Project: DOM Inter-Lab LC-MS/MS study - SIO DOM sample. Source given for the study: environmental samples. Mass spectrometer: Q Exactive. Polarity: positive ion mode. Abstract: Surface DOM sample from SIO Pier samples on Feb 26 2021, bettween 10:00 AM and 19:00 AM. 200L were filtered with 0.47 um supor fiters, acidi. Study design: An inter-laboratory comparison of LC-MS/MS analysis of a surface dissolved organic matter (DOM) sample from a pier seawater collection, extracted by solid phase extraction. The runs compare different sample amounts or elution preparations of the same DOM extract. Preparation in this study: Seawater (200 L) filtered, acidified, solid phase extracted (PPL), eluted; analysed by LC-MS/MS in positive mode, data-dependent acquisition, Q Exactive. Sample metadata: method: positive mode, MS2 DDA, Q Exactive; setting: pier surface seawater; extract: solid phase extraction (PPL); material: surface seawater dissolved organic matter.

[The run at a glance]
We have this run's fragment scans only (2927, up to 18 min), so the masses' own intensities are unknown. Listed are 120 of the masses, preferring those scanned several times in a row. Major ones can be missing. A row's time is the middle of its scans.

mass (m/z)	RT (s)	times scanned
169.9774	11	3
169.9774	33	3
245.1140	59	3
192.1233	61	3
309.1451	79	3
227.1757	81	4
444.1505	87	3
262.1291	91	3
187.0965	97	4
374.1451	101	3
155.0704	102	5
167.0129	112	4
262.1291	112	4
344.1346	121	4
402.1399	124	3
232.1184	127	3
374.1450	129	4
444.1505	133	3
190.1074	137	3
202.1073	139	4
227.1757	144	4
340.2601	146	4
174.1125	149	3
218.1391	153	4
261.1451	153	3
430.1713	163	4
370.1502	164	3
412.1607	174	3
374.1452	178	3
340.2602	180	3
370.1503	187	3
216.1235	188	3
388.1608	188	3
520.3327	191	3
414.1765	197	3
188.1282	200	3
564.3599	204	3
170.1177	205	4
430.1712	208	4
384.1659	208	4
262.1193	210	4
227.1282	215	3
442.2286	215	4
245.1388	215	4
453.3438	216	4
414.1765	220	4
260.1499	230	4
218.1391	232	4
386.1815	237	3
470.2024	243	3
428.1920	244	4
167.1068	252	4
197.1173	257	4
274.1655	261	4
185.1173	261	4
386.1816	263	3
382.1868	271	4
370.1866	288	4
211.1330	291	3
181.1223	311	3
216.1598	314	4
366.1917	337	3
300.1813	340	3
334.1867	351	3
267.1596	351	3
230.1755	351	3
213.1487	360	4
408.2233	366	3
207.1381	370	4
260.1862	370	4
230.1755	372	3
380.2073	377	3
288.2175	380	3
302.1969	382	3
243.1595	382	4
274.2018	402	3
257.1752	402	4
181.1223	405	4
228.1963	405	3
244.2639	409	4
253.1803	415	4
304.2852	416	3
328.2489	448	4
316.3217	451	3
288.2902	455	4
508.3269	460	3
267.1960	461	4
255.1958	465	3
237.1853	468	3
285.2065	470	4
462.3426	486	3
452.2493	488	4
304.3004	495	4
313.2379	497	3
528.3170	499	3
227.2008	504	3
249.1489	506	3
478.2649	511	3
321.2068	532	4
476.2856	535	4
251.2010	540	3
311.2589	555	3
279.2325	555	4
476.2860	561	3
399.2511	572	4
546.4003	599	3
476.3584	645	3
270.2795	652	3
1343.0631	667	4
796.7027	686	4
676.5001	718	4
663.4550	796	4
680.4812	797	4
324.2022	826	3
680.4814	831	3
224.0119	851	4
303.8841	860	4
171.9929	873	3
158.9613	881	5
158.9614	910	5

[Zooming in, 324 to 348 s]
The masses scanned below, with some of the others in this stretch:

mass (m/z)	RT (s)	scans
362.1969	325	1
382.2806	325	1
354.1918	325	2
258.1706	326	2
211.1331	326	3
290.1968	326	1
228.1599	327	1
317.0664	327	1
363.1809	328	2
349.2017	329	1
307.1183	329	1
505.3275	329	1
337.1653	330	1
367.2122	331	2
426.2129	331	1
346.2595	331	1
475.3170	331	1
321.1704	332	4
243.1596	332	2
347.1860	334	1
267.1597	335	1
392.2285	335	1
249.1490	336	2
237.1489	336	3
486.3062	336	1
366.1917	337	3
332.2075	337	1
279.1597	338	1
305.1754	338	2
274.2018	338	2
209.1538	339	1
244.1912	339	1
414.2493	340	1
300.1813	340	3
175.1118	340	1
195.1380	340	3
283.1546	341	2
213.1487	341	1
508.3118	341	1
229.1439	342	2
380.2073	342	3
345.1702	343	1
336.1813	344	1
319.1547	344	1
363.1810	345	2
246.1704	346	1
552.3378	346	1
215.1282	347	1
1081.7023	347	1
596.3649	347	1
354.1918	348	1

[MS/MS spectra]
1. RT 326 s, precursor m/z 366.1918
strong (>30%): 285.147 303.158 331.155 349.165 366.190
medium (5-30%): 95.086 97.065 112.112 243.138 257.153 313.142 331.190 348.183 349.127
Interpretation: The ion is C19H28NO6+. Confidence 1.00.
Fragment ions:
- 95.086 = C7H11+
- 97.065 = C6H9O+
- 243.138 = C16H19O2+
- 257.153 = C17H21O2+
- 331.155 = C19H23O5+ (H2O + NH3 lost)
- 349.165 = C19H25O6+ (NH3 lost)
- 366.190 = C19H28NO6+ precursor

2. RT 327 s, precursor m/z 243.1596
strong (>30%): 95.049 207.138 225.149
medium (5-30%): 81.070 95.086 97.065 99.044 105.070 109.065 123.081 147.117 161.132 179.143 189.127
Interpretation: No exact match. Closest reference: FA 18:2;O3 ([M+H-H2O]+ 311.2217), shifted by -68.0626 (-C5H8). That gives C13H23O4+. Treat the relationship as a lead only.
Fragment ions:
- 81.070 = C6H9+
- 95.049 = C6H7O+
- 95.086 = C7H11+
- 97.065 = C6H9O+
- 105.070 = C8H9+
- 109.065 = C7H9O+
- 147.117 = C11H15+
- 161.132 = C12H17+
- 189.127 = C13H17O+ (3 H2O lost)
- 207.138 = C13H19O2+ (2 H2O lost)
- 225.149 = C13H21O3+ (H2O lost)

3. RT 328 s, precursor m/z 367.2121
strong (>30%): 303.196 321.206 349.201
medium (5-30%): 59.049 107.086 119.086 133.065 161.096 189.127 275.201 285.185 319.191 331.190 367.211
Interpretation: Likely formula C20H30O6 ([M+H]+, ion C20H31O6+). Confidence 0.91.
Fragment ions:
- 59.049 = C3H7O+
- 107.086 = C8H11+
- 119.086 = C9H11+
- 133.065 = C9H9O+
- 161.096 = C11H13O+
- 189.127 = C13H17O+
- 275.201 = C18H27O2+ (C2H4O4 lost)
- 285.185 = C19H25O2+
- 303.196 = C19H27O3+ (CH2O2 + H2O lost)
- 319.191 = C19H27O4+ (CH4O2 lost)
- 321.206 = C19H29O4+ (CH2O2 lost)
- 331.190 = C20H27O4+ (2 H2O lost)
- 349.201 = C20H29O5+ (H2O lost)
- 367.211 = C20H31O6+ precursor

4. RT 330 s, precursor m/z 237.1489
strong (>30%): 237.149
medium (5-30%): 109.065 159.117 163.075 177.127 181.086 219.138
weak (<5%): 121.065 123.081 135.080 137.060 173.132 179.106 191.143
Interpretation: The ion is C14H21O3+. Confidence 1.00.
Fragment ions:
- 109.065 = C7H9O+
- 121.065 = C8H9O+
- 135.080 = C9H11O+
- 137.060 = C8H9O2+
- 159.117 = C12H15+ (C2H6O3 lost)
- 163.075 = C10H11O2+ (C4H10O lost)
- 173.132 = C13H17+ (CH2O2 + H2O lost)
- 177.127 = C12H17O+ (C2H4O2 lost)
- 179.106 = C11H15O2+ (C3H6O lost)
- 181.086 = C10H13O3+ (C4H8 lost)
- 191.143 = C13H19O+ (CH2O2 lost)
- 219.138 = C14H19O2+ (H2O lost)
- 237.149 = C14H21O3+ precursor

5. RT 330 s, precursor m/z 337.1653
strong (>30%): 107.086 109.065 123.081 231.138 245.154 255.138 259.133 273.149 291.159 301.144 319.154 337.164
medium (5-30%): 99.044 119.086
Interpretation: The ion is C18H25O6+. Confidence 1.00.
Fragment ions:
- 99.044 = C5H7O2+
- 107.086 = C8H11+
- 109.065 = C7H9O+
- 119.086 = C9H11+
- 231.138 = C15H19O2+
- 245.154 = C16H21O2+ (C2H4O4 lost)
- 255.138 = C17H19O2+
- 259.133 = C16H19O3+ (C2H6O3 lost)
- 273.149 = C17H21O3+ (CH2O2 + H2O lost)
- 291.159 = C17H23O4+ (CH2O2 lost)
- 301.144 = C18H21O4+ (2 H2O lost)
- 319.154 = C18H23O5+ (H2O lost)
- 337.164 = C18H25O6+ precursor

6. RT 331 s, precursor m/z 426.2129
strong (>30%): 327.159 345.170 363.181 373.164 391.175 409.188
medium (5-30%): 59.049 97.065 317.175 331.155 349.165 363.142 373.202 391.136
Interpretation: Likely formula C21H28O8 ([M+NH4]+, ion C21H32NO8+). Confidence 0.94.
Fragment ions:
- 59.049 = C3H7O+
- 97.065 = C6H9O+
- 317.175 = C19H25O4+
- 327.159 = C20H23O4+
- 331.155 = C19H23O5+
- 345.170 = C20H25O5+
- 349.165 = C19H25O6+ (C2H7NO2 lost)
- 363.181 = C20H27O6+ (CH5NO2 lost)
- 373.164 = C21H25O6+ (2 H2O + NH3 lost)
- 391.175 = C21H27O7+ (H2O + NH3 lost)

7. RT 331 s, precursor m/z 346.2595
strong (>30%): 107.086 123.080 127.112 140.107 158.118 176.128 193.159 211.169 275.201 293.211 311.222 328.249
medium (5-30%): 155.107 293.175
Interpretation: The ion is C18H36NO5+. Confidence 0.98.
Fragment ions:
- 107.086 = C8H11+
- 127.112 = C8H15O+
- 155.107 = C9H15O2+
- 158.118 = C8H16NO2+
- 176.128 = C8H18NO3+
- 211.169 = C13H23O2+
- 275.201 = C18H27O2+
- 293.211 = C18H29O3+ (2 H2O + NH3 lost)
- 311.222 = C18H31O4+ (H2O + NH3 lost)
- 328.249 = C18H34NO4+ (H2O lost)

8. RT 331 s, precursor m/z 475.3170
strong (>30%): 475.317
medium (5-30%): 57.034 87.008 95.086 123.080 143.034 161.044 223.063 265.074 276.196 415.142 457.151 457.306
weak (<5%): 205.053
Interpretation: Level 4: C27H43N2O5+.
Fragment ions:
- 57.034 = C3H5O+
- 87.008 = C3H3O3+
- 95.086 = C7H11+
- 143.034 = C6H7O4+
- 161.044 = C6H9O5+
- 223.063 = C14H9NO2+•
- 276.196 = C17H26NO2+
- 457.306 = C27H41N2O4+ (H2O lost)
- 475.317 = C27H43N2O5+ precursor

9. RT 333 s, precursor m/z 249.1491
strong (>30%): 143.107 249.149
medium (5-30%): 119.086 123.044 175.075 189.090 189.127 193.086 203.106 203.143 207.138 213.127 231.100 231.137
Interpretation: The ion is C15H21O3+. Confidence 1.00.
Fragment ions:
- 119.086 = C9H11+
- 123.044 = C7H7O2+
- 143.107 = C8H15O2+
- 175.075 = C11H11O2+ (C4H10O lost)
- 189.090 = C12H13O2+ (C3H8O lost)
- 189.127 = C13H17O+ (C2H4O2 lost)
- 193.086 = C11H13O3+ (C4H8 lost)
- 203.106 = C13H15O2+ (C2H6O lost)
- 203.143 = C14H19O+ (CH2O2 lost)
- 207.138 = C13H19O2+ (C2H2O lost)
- 213.127 = C15H17O+ (2 H2O lost)
- 231.137 = C15H19O2+ (H2O lost)
- 249.149 = C15H21O3+ precursor

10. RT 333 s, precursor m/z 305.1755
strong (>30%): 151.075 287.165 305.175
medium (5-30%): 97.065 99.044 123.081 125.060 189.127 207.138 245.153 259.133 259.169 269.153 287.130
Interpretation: The ion is C18H25O4+. Confidence 0.99.
Fragment ions:
- 97.065 = C6H9O+
- 99.044 = C5H7O2+
- 125.060 = C7H9O2+
- 151.075 = C9H11O2+
- 189.127 = C13H17O+
- 207.138 = C13H19O2+ (C5H6O2 lost)
- 245.153 = C16H21O2+ (C2H4O2 lost)
- 259.133 = C16H19O3+ (C2H6O lost)
- 259.169 = C17H23O2+ (CH2O2 lost)
- 269.153 = C18H21O2+ (2 H2O lost)
- 287.165 = C18H23O3+ (H2O lost)
- 305.175 = C18H25O4+ precursor

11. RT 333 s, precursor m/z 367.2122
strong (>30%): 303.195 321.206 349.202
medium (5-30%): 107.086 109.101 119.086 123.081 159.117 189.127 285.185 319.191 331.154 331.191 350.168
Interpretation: The ion is C20H31O6+. Confidence 1.00.
Fragment ions:
- 107.086 = C8H11+
- 109.101 = C8H13+
- 119.086 = C9H11+
- 159.117 = C12H15+
- 189.127 = C13H17O+
- 285.185 = C19H25O2+
- 303.195 = C19H27O3+ (CH2O2 + H2O lost)
- 319.191 = C19H27O4+ (CH4O2 lost)
- 321.206 = C19H29O4+ (CH2O2 lost)
- 331.191 = C20H27O4+ (2 H2O lost)
- 349.202 = C20H29O5+ (H2O lost)

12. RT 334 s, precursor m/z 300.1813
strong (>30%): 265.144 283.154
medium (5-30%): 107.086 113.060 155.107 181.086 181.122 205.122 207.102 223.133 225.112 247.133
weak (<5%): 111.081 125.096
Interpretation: Likely formula C15H22O5 ([M+NH4]+, ion C15H26NO5+). Confidence 0.99.
Fragment ions:
- 107.086 = C8H11+
- 111.081 = C7H11O+
- 113.060 = C6H9O2+
- 125.096 = C8H13O+
- 155.107 = C9H15O2+
- 181.086 = C10H13O3+
- 181.122 = C11H17O2+
- 205.122 = C13H17O2+
- 207.102 = C12H15O3+
- 223.133 = C13H19O3+ (C2H7NO2 lost)
- 225.112 = C12H17O4+ (C3H9NO lost)
- 247.133 = C15H19O3+ (2 H2O + NH3 lost)
- 265.144 = C15H21O4+ (H2O + NH3 lost)
- 283.154 = C15H23O5+ (NH3 lost)

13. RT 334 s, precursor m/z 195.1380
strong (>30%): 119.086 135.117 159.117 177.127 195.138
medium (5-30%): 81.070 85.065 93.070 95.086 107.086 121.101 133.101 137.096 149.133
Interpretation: The ion is C12H19O2+. Confidence 1.00.
Fragment ions:
- 81.070 = C6H9+
- 85.065 = C5H9O+
- 93.070 = C7H9+
- 95.086 = C7H11+
- 107.086 = C8H11+ (C4H8O2 lost)
- 119.086 = C9H11+ (C3H8O2 lost)
- 133.101 = C10H13+ (C2H6O2 lost)
- 135.117 = C10H15+ (C2H4O2 lost)
- 137.096 = C9H13O+ (C3H6O lost)
- 149.133 = C11H17+ (CH2O2 lost)
- 159.117 = C12H15+ (2 H2O lost)
- 177.127 = C12H17O+ (H2O lost)
- 195.138 = C12H19O2+ precursor

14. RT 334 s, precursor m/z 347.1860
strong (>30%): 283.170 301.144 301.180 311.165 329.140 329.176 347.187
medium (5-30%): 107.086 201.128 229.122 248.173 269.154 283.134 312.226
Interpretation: The ion is C20H27O5+. Confidence 1.00.
Fragment ions:
- 107.086 = C8H11+
- 201.128 = C14H17O+
- 229.122 = C15H17O2+
- 269.154 = C18H21O2+ (C2H6O3 lost)
- 283.134 = C18H19O3+
- 283.170 = C19H23O2+ (CH2O2 + H2O lost)
- 301.144 = C18H21O4+ (C2H6O lost)
- 301.180 = C19H25O3+ (CH2O2 lost)
- 311.165 = C20H23O3+ (2 H2O lost)
- 329.176 = C20H25O4+ (H2O lost)
- 347.187 = C20H27O5+ precursor

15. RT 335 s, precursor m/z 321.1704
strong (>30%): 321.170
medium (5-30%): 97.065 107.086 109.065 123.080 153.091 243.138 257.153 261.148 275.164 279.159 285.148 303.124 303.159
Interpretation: Likely formula C18H24O5 ([M+H]+, ion C18H25O5+). Confidence 0.84.
Fragment ions:
- 97.065 = C6H9O+
- 107.086 = C8H11+
- 109.065 = C7H9O+
- 153.091 = C9H13O2+
- 243.138 = C16H19O2+ (C2H6O3 lost)
- 257.153 = C17H21O2+ (CH2O2 + H2O lost)
- 261.148 = C16H21O3+ (C2H4O2 lost)
- 275.164 = C17H23O3+ (CH2O2 lost)
- 279.159 = C16H23O4+ (C2H2O lost)
- 285.148 = C18H21O3+ (2 H2O lost)
- 303.159 = C18H23O4+ (H2O lost)
- 321.170 = C18H25O5+ precursor

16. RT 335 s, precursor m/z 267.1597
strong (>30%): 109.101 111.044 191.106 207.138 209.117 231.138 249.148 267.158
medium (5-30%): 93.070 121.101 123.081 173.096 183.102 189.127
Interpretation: Likely formula C15H22O4 ([M+H]+, ion C15H23O4+). Confidence 0.78.
Fragment ions:
- 93.070 = C7H9+
- 109.101 = C8H13+
- 111.044 = C6H7O2+
- 173.096 = C12H13O+
- 183.102 = C10H15O3+ (C5H8O lost)
- 189.127 = C13H17O+ (C2H6O3 lost)
- 191.106 = C12H15O2+ (C3H8O2 lost)
- 207.138 = C13H19O2+ (C2H4O2 lost)
- 209.117 = C12H17O3+ (C3H6O lost)
- 231.138 = C15H19O2+ (2 H2O lost)
- 249.148 = C15H21O3+ (H2O lost)
- 267.158 = C15H23O4+ precursor

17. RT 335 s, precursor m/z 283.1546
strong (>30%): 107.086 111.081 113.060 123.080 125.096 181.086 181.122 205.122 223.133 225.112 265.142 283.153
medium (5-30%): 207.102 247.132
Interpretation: Elutes with scan 12, and together they fit one molecule, C15H22O5, as [M+NH4]+ there and [M+H]+ here. That would make the ion C15H23O5+.
Fragment ions:
- 107.086 = C8H11+
- 111.081 = C7H11O+
- 113.060 = C6H9O2+
- 125.096 = C8H13O+
- 181.086 = C10H13O3+
- 181.122 = C11H17O2+
- 205.122 = C13H17O2+ (C2H6O3 lost)
- 207.102 = C12H15O3+ (C3H8O2 lost)
- 223.133 = C13H19O3+ (C2H4O2 lost)
- 225.112 = C12H17O4+ (C3H6O lost)
- 247.132 = C15H19O3+ (2 H2O lost)
- 283.153 = C15H23O5+ precursor

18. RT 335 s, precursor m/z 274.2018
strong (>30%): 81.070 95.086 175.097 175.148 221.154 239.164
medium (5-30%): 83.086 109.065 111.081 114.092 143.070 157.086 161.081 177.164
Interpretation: The ion is C14H28NO4+. Confidence 1.00.
Fragment ions:
- 81.070 = C6H9+
- 83.086 = C6H11+
- 95.086 = C7H11+
- 109.065 = C7H9O+
- 111.081 = C7H11O+
- 143.070 = C7H11O3+
- 157.086 = C8H13O3+
- 161.081 = C7H13O4+
- 175.097 = C8H15O4+ (C6H13N lost)
- 175.148 = C13H19+
- 177.164 = C13H21+
- 221.154 = C14H21O2+ (2 H2O + NH3 lost)
- 239.164 = C14H23O3+ (H2O + NH3 lost)

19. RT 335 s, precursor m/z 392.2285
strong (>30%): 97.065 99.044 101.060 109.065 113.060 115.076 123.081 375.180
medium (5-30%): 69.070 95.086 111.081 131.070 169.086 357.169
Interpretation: Likely formula C18H30O8 ([M+NH4]+, ion C18H34NO8+). Confidence 0.94.
Fragment ions:
- 69.070 = C5H9+
- 95.086 = C7H11+
- 97.065 = C6H9O+
- 99.044 = C5H7O2+
- 101.060 = C5H9O2+
- 109.065 = C7H9O+
- 111.081 = C7H11O+
- 113.060 = C6H9O2+
- 115.076 = C6H11O2+
- 131.070 = C6H11O3+
- 169.086 = C9H13O3+

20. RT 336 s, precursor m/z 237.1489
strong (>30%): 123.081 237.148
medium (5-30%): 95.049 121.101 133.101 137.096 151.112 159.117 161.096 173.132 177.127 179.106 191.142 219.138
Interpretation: The ion is C14H21O3+. Confidence 1.00.
Fragment ions:
- 95.049 = C6H7O+
- 133.101 = C10H13+
- 137.096 = C9H13O+
- 151.112 = C10H15O+ (C4H6O2 lost)
- 159.117 = C12H15+ (C2H6O3 lost)
- 161.096 = C11H13O+ (C3H8O2 lost)
- 173.132 = C13H17+ (CH2O2 + H2O lost)
- 177.127 = C12H17O+ (C2H4O2 lost)
- 179.106 = C11H15O2+ (C3H6O lost)
- 191.142 = C13H19O+ (CH2O2 lost)
- 219.138 = C14H19O2+ (H2O lost)
- 237.148 = C14H21O3+ precursor

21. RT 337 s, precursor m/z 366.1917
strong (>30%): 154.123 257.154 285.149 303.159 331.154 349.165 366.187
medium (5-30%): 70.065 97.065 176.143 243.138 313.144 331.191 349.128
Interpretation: The ion is C19H28NO6+. Confidence 1.00.
Fragment ions:
- 97.065 = C6H9O+
- 154.123 = C9H16NO+
- 176.143 = C12H18N+
- 243.138 = C16H19O2+
- 257.154 = C17H21O2+
- 285.149 = C18H21O3+
- 303.159 = C18H23O4+ (CH5NO2 lost)
- 313.144 = C19H21O4+ (2 H2O + NH3 lost)
- 331.154 = C19H23O5+ (H2O + NH3 lost)
- 349.165 = C19H25O6+ (NH3 lost)
- 366.187 = C19H28NO6+ precursor

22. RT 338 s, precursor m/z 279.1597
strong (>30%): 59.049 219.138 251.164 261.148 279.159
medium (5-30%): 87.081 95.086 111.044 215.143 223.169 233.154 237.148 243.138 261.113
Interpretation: The ion is C16H23O4+. Confidence 0.99.
Fragment ions:
- 59.049 = C3H7O+
- 87.081 = C5H11O+
- 95.086 = C7H11+
- 111.044 = C6H7O2+
- 215.143 = C15H19O+ (CH2O2 + H2O lost)
- 219.138 = C14H19O2+ (C2H4O2 lost)
- 223.169 = C14H23O2+ (C2O2 lost)
- 233.154 = C15H21O2+ (CH2O2 lost)
- 237.148 = C14H21O3+ (C2H2O lost)
- 243.138 = C16H19O2+ (2 H2O lost)
- 251.164 = C15H23O3+ (CO lost)
- 261.148 = C16H21O3+ (H2O lost)
- 279.159 = C16H23O4+ precursor

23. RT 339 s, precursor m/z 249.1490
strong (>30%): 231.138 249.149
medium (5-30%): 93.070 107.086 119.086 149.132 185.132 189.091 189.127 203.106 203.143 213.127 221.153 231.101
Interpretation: Elutes with scan 16, and together they fit one molecule, C15H22O4, as [M+H]+ there and [M+H-H2O]+ here. The ion is then C15H21O3+.
Fragment ions:
- 93.070 = C7H9+
- 107.086 = C8H11+
- 119.086 = C9H11+
- 149.132 = C11H17+
- 185.132 = C14H17+ (CH2O2 + H2O lost)
- 189.091 = C12H13O2+ (C3H8O lost)
- 189.127 = C13H17O+ (C2H4O2 lost)
- 203.106 = C13H15O2+ (C2H6O lost)
- 203.143 = C14H19O+ (CH2O2 lost)
- 213.127 = C15H17O+ (2 H2O lost)
- 221.153 = C14H21O2+ (CO lost)
- 231.138 = C15H19O2+ (H2O lost)
- 249.149 = C15H21O3+ precursor

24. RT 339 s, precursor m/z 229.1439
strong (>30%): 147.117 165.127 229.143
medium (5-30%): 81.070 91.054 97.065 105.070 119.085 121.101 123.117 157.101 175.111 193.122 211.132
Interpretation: Lipid FA 12:2;O2 (C12H20O4, [M+H]+), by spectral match. Only the carbons, unsaturation and extra oxygens of the chain are known. Belongs to fatty acid.
Fragment ions:
- 81.070 = C6H9+
- 91.054 = C7H7+
- 97.065 = C6H9O+
- 105.070 = C8H9+
- 119.085 = C9H11+
- 123.117 = C9H15+
- 147.117 = C11H15+
- 157.101 = C12H13+
- 165.127 = C11H17O+ (CH2O2 + H2O lost)
- 175.111 = C12H15O+ (3 H2O lost)
- 193.122 = C12H17O2+ (2 H2O lost)
- 229.143 = C12H21O4+ precursor

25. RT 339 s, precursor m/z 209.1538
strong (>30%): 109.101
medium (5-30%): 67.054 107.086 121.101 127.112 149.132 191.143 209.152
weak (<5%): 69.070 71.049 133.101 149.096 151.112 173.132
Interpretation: The ion is C13H21O2+. Confidence 1.00.
Fragment ions:
- 67.054 = C5H7+
- 69.070 = C5H9+
- 71.049 = C4H7O+
- 107.086 = C8H11+
- 109.101 = C8H13+
- 127.112 = C8H15O+ (C5H6O lost)
- 133.101 = C10H13+ (C3H8O2 lost)
- 149.096 = C10H13O+ (C3H8O lost)
- 149.132 = C11H17+ (C2H4O2 lost)
- 151.112 = C10H15O+ (C3H6O lost)
- 173.132 = C13H17+ (2 H2O lost)
- 191.143 = C13H19O+ (H2O lost)
- 209.152 = C13H21O2+ precursor

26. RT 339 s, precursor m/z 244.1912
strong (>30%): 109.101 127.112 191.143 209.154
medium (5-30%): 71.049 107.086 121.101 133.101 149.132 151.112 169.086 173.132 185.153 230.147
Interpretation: Likely formula C13H22O3 ([M+NH4]+, ion C13H26NO3+). Confidence 0.97.
Fragment ions:
- 71.049 = C4H7O+
- 107.086 = C8H11+
- 109.101 = C8H13+
- 127.112 = C8H15O+
- 133.101 = C10H13+
- 149.132 = C11H17+
- 151.112 = C10H15O+
- 173.132 = C13H17+
- 185.153 = C11H21O2+ (C2H5NO lost)
- 191.143 = C13H19O+ (2 H2O + NH3 lost)
- 209.154 = C13H21O2+ (H2O + NH3 lost)

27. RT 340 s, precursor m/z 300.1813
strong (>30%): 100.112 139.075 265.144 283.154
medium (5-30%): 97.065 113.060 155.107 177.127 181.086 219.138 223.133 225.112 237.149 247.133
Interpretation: The ion is C15H26NO5+. Confidence 1.00.
Fragment ions:
- 97.065 = C6H9O+
- 113.060 = C6H9O2+
- 139.075 = C8H11O2+
- 155.107 = C9H15O2+
- 177.127 = C12H17O+
- 181.086 = C10H13O3+
- 219.138 = C14H19O2+
- 223.133 = C13H19O3+ (C2H7NO2 lost)
- 225.112 = C12H17O4+ (C3H9NO lost)
- 237.149 = C14H21O3+ (CH5NO2 lost)
- 247.133 = C15H19O3+ (2 H2O + NH3 lost)
- 265.144 = C15H21O4+ (H2O + NH3 lost)
- 283.154 = C15H23O5+ (NH3 lost)

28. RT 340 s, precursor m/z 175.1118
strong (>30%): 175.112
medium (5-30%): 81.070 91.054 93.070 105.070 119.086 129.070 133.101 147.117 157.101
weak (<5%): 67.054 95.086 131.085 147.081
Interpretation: The ion is C12H15O+. Possibly formed in the source. Confidence 1.00.
Fragment ions:
- 67.054 = C5H7+
- 81.070 = C6H9+ (C6H6O lost)
- 91.054 = C7H7+ (C5H8O lost)
- 93.070 = C7H9+ (C5H6O lost)
- 95.086 = C7H11+ (C5H4O lost)
- 105.070 = C8H9+ (C4H6O lost)
- 119.086 = C9H11+ (C3H4O lost)
- 129.070 = C10H9+ (C2H6O lost)
- 131.085 = C10H11+ (C2H4O lost)
- 133.101 = C10H13+ (C2H2O lost)
- 147.081 = C10H11O+ (C2H4 lost)
- 147.117 = C11H15+ (CO lost)
- 157.101 = C12H13+ (H2O lost)
- 175.112 = C12H15O+ precursor

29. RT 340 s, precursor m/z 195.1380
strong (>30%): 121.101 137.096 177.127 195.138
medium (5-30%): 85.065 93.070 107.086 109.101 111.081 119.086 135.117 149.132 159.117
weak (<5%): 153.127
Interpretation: The ion is C12H19O2+. Confidence 1.00.
Fragment ions:
- 85.065 = C5H9O+
- 93.070 = C7H9+
- 107.086 = C8H11+ (C4H8O2 lost)
- 109.101 = C8H13+ (C4H6O2 lost)
- 111.081 = C7H11O+ (C5H8O lost)
- 119.086 = C9H11+ (C3H8O2 lost)
- 135.117 = C10H15+ (C2H4O2 lost)
- 137.096 = C9H13O+ (C3H6O lost)
- 149.132 = C11H17+ (CH2O2 lost)
- 153.127 = C10H17O+ (C2H2O lost)
- 159.117 = C12H15+ (2 H2O lost)
- 177.127 = C12H17O+ (H2O lost)
- 195.138 = C12H19O2+ precursor

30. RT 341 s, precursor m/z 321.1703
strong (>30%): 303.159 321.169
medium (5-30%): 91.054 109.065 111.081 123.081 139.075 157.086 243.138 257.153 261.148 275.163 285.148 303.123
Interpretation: Likely formula C18H24O5 ([M+H]+, ion C18H25O5+). Confidence 0.82.
Fragment ions:
- 91.054 = C7H7+
- 109.065 = C7H9O+
- 111.081 = C7H11O+
- 139.075 = C8H11O2+
- 157.086 = C8H13O3+
- 243.138 = C16H19O2+ (C2H6O3 lost)
- 257.153 = C17H21O2+ (CH2O2 + H2O lost)
- 261.148 = C16H21O3+ (C2H4O2 lost)
- 275.163 = C17H23O3+ (CH2O2 lost)
- 285.148 = C18H21O3+ (2 H2O lost)
- 303.159 = C18H23O4+ (H2O lost)
- 321.169 = C18H25O5+ precursor

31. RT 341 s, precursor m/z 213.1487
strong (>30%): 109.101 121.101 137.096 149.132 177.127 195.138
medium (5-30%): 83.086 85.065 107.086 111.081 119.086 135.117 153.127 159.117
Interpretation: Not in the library, but it fragments like gamma-Decalactone (CCCCCCC1CCC(=O)O1) offset by +42.0106 = +C2H2O. Ion C12H21O3+, neutral C12H20O3. The formula is firmer than the structure.
Fragment ions:
- 83.086 = C6H11+
- 85.065 = C5H9O+
- 107.086 = C8H11+
- 109.101 = C8H13+
- 111.081 = C7H11O+
- 119.086 = C9H11+
- 135.117 = C10H15+ (C2H6O3 lost)
- 137.096 = C9H13O+ (C3H8O2 lost)
- 153.127 = C10H17O+ (C2H4O2 lost)
- 177.127 = C12H17O+ (2 H2O lost)
- 195.138 = C12H19O2+ (H2O lost)

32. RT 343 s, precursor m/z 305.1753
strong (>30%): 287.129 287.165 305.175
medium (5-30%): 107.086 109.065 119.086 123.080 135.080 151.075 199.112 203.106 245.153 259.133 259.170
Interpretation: The ion is C18H25O4+. Confidence 1.00.
Fragment ions:
- 107.086 = C8H11+
- 109.065 = C7H9O+
- 119.086 = C9H11+
- 135.080 = C9H11O+
- 151.075 = C9H11O2+
- 199.112 = C14H15O+
- 245.153 = C16H21O2+ (C2H4O2 lost)
- 259.133 = C16H19O3+ (C2H6O lost)
- 259.170 = C17H23O2+ (CH2O2 lost)
- 287.165 = C18H23O3+ (H2O lost)
- 305.175 = C18H25O4+ precursor

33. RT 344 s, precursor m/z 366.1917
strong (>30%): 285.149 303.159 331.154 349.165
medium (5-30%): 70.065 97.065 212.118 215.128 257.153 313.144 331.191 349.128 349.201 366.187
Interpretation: The ion is C19H28NO6+. Confidence 1.00.
Fragment ions:
- 97.065 = C6H9O+
- 215.128 = C11H19O4+
- 257.153 = C17H21O2+
- 285.149 = C18H21O3+
- 303.159 = C18H23O4+ (CH5NO2 lost)
- 313.144 = C19H21O4+ (2 H2O + NH3 lost)
- 331.154 = C19H23O5+ (H2O + NH3 lost)
- 349.165 = C19H25O6+ (NH3 lost)

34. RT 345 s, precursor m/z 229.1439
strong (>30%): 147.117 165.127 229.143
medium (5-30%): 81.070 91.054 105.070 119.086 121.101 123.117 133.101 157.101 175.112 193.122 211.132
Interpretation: C12H20O4, [M+H]+: FA 12:2;O2 or an isomer (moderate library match). Belongs to fatty acid.
Fragment ions:
- 81.070 = C6H9+
- 91.054 = C7H7+
- 105.070 = C8H9+
- 119.086 = C9H11+
- 123.117 = C9H15+
- 133.101 = C10H13+
- 147.117 = C11H15+
- 157.101 = C12H13+
- 165.127 = C11H17O+ (CH2O2 + H2O lost)
- 175.112 = C12H15O+ (3 H2O lost)
- 193.122 = C12H17O2+ (2 H2O lost)
- 229.143 = C12H21O4+ precursor

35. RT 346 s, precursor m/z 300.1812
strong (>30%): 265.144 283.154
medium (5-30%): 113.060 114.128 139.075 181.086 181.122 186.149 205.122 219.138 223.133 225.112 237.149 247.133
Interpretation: The ion is C15H26NO5+. Confidence 1.00.
Fragment ions:
- 113.060 = C6H9O2+
- 139.075 = C8H11O2+
- 181.086 = C10H13O3+
- 181.122 = C11H17O2+
- 186.149 = C10H20NO2+
- 205.122 = C13H17O2+
- 219.138 = C14H19O2+
- 223.133 = C13H19O3+ (C2H7NO2 lost)
- 225.112 = C12H17O4+ (C3H9NO lost)
- 237.149 = C14H21O3+ (CH5NO2 lost)
- 247.133 = C15H19O3+ (2 H2O + NH3 lost)
- 265.144 = C15H21O4+ (H2O + NH3 lost)
- 283.154 = C15H23O5+ (NH3 lost)

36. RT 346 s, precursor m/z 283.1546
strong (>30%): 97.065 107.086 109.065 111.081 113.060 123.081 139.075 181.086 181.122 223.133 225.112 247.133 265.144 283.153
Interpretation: This mass peaks at the same time as that of scan 12, and the two masses fit one molecule, C15H22O5, as [M+NH4]+ there and [M+H]+ here. So this ion is probably C15H23O5+.
Fragment ions:
- 97.065 = C6H9O+
- 107.086 = C8H11+
- 109.065 = C7H9O+
- 111.081 = C7H11O+
- 113.060 = C6H9O2+
- 139.075 = C8H11O2+
- 181.086 = C10H13O3+
- 181.122 = C11H17O2+
- 223.133 = C13H19O3+ (C2H4O2 lost)
- 225.112 = C12H17O4+ (C3H6O lost)
- 247.133 = C15H19O3+ (2 H2O lost)
- 265.144 = C15H21O4+ (H2O lost)
- 283.153 = C15H23O5+ precursor

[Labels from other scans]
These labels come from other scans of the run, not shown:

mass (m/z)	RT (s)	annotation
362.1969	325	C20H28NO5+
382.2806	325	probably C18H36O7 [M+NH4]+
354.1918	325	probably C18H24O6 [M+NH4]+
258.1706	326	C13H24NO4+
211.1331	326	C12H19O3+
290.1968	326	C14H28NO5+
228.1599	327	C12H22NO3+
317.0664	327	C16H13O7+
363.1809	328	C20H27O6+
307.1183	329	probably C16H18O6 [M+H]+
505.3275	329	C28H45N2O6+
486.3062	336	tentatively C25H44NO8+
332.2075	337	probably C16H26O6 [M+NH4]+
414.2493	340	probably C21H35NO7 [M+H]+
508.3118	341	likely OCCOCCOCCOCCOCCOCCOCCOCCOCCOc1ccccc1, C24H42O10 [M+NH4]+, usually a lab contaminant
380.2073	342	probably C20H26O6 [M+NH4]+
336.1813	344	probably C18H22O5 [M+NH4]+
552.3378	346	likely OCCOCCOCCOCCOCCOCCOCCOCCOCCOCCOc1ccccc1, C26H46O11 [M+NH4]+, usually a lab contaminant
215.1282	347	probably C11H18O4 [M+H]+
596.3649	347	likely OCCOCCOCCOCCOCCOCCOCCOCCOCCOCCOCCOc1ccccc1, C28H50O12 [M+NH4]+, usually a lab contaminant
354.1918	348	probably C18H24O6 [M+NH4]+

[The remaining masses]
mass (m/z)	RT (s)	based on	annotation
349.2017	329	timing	probably [M+H-H2O]+ of the molecule that gives 367.2122 (C20H30O6)
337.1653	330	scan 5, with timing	probably [M+H]+ of the molecule that gives 354.1918 (C18H24O6)
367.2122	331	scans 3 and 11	probably C20H30O6 [M+H]+
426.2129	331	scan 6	probably C21H28O8 [M+NH4]+
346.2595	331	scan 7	C18H36NO5+
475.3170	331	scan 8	C27H43N2O5+
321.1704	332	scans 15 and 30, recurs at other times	probably C18H24O5 [M+H]+ (perhaps background, or a peak's tail)
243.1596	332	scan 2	C13H23O4+
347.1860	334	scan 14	C20H27O5+
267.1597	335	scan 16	probably C15H22O4 [M+H]+
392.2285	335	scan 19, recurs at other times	probably C18H30O8 [M+NH4]+ (perhaps background, or a peak's tail)
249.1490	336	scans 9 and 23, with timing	probably [M+H-H2O]+ of the molecule that gives 267.1597 (C15H22O4)
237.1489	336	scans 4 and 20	C14H21O3+
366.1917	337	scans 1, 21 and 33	C19H28NO6+
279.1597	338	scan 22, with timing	probably [M+H-2H2O]+ of the molecule that gives 332.2075 (C16H26O6)
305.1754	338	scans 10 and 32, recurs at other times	C18H25O4+ (perhaps background, or a peak's tail)
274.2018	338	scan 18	C14H28NO4+
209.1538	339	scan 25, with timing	probably [M+H-H2O]+ of the molecule that gives 244.1912 (C13H22O3)
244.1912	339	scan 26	probably C13H22O3 [M+NH4]+
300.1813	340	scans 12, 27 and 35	probably C15H22O5 [M+NH4]+
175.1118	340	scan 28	C12H15O+
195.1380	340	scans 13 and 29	C12H19O2+
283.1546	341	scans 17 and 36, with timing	probably [M+H]+ of the molecule that gives 300.1813 (C15H22O5)
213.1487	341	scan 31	C12H21O3+
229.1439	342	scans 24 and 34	putatively FA 12:2;O2, C12H20O4 [M+H]+
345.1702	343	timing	probably [M+H-H2O]+ of the molecule that gives 380.2073 (C20H26O6)
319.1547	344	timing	probably [M+H-H2O]+ of the molecule that gives 354.1918 (C18H24O6)
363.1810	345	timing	probably [M+H]+ of the molecule that gives 380.2073 (C20H26O6)
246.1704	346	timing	probably [M+NH4]+ of the molecule that gives 229.1439 (putatively FA 12:2;O2)
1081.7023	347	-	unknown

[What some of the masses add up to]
- At 325 s, 2 masses probably come from one molecule, C18H24O6: 354.1918 [M+NH4]+ and 337.1653 [M+H]+.
- At 331 s, 2 masses probably come from one molecule, C20H30O6: 367.2122 [M+H]+ and 349.2017 [M+H-H2O]+.
- At 335 s, 2 masses probably come from one molecule, C15H22O4: 267.1597 [M+H]+ and 249.1490 [M+H-H2O]+.
- At 337 s, 2 masses probably come from one molecule, C16H26O6: 332.2075 [M+NH4]+ and 279.1597 [M+H-2H2O]+.
- At 339 s, 2 masses probably come from one molecule, C13H22O3: 244.1912 [M+NH4]+ and 209.1538 [M+H-H2O]+.
- At 340 s, 2 masses probably come from one molecule, C15H22O5: 300.1813 [M+NH4]+ and 283.1546 [M+H]+.
- At 342 s, 2 masses probably come from one molecule, putatively FA 12:2;O2 (C12H20O4): 229.1439 [M+H]+ and 246.1704 [M+NH4]+.
- At 342 s, 3 masses probably come from one molecule, C20H26O6: 380.2073 [M+NH4]+, 363.1810 [M+H]+ and 345.1702 [M+H-H2O]+.
- At 348 s, 2 masses probably come from one molecule, C18H24O6: 354.1918 [M+NH4]+ and 319.1547 [M+H-H2O]+.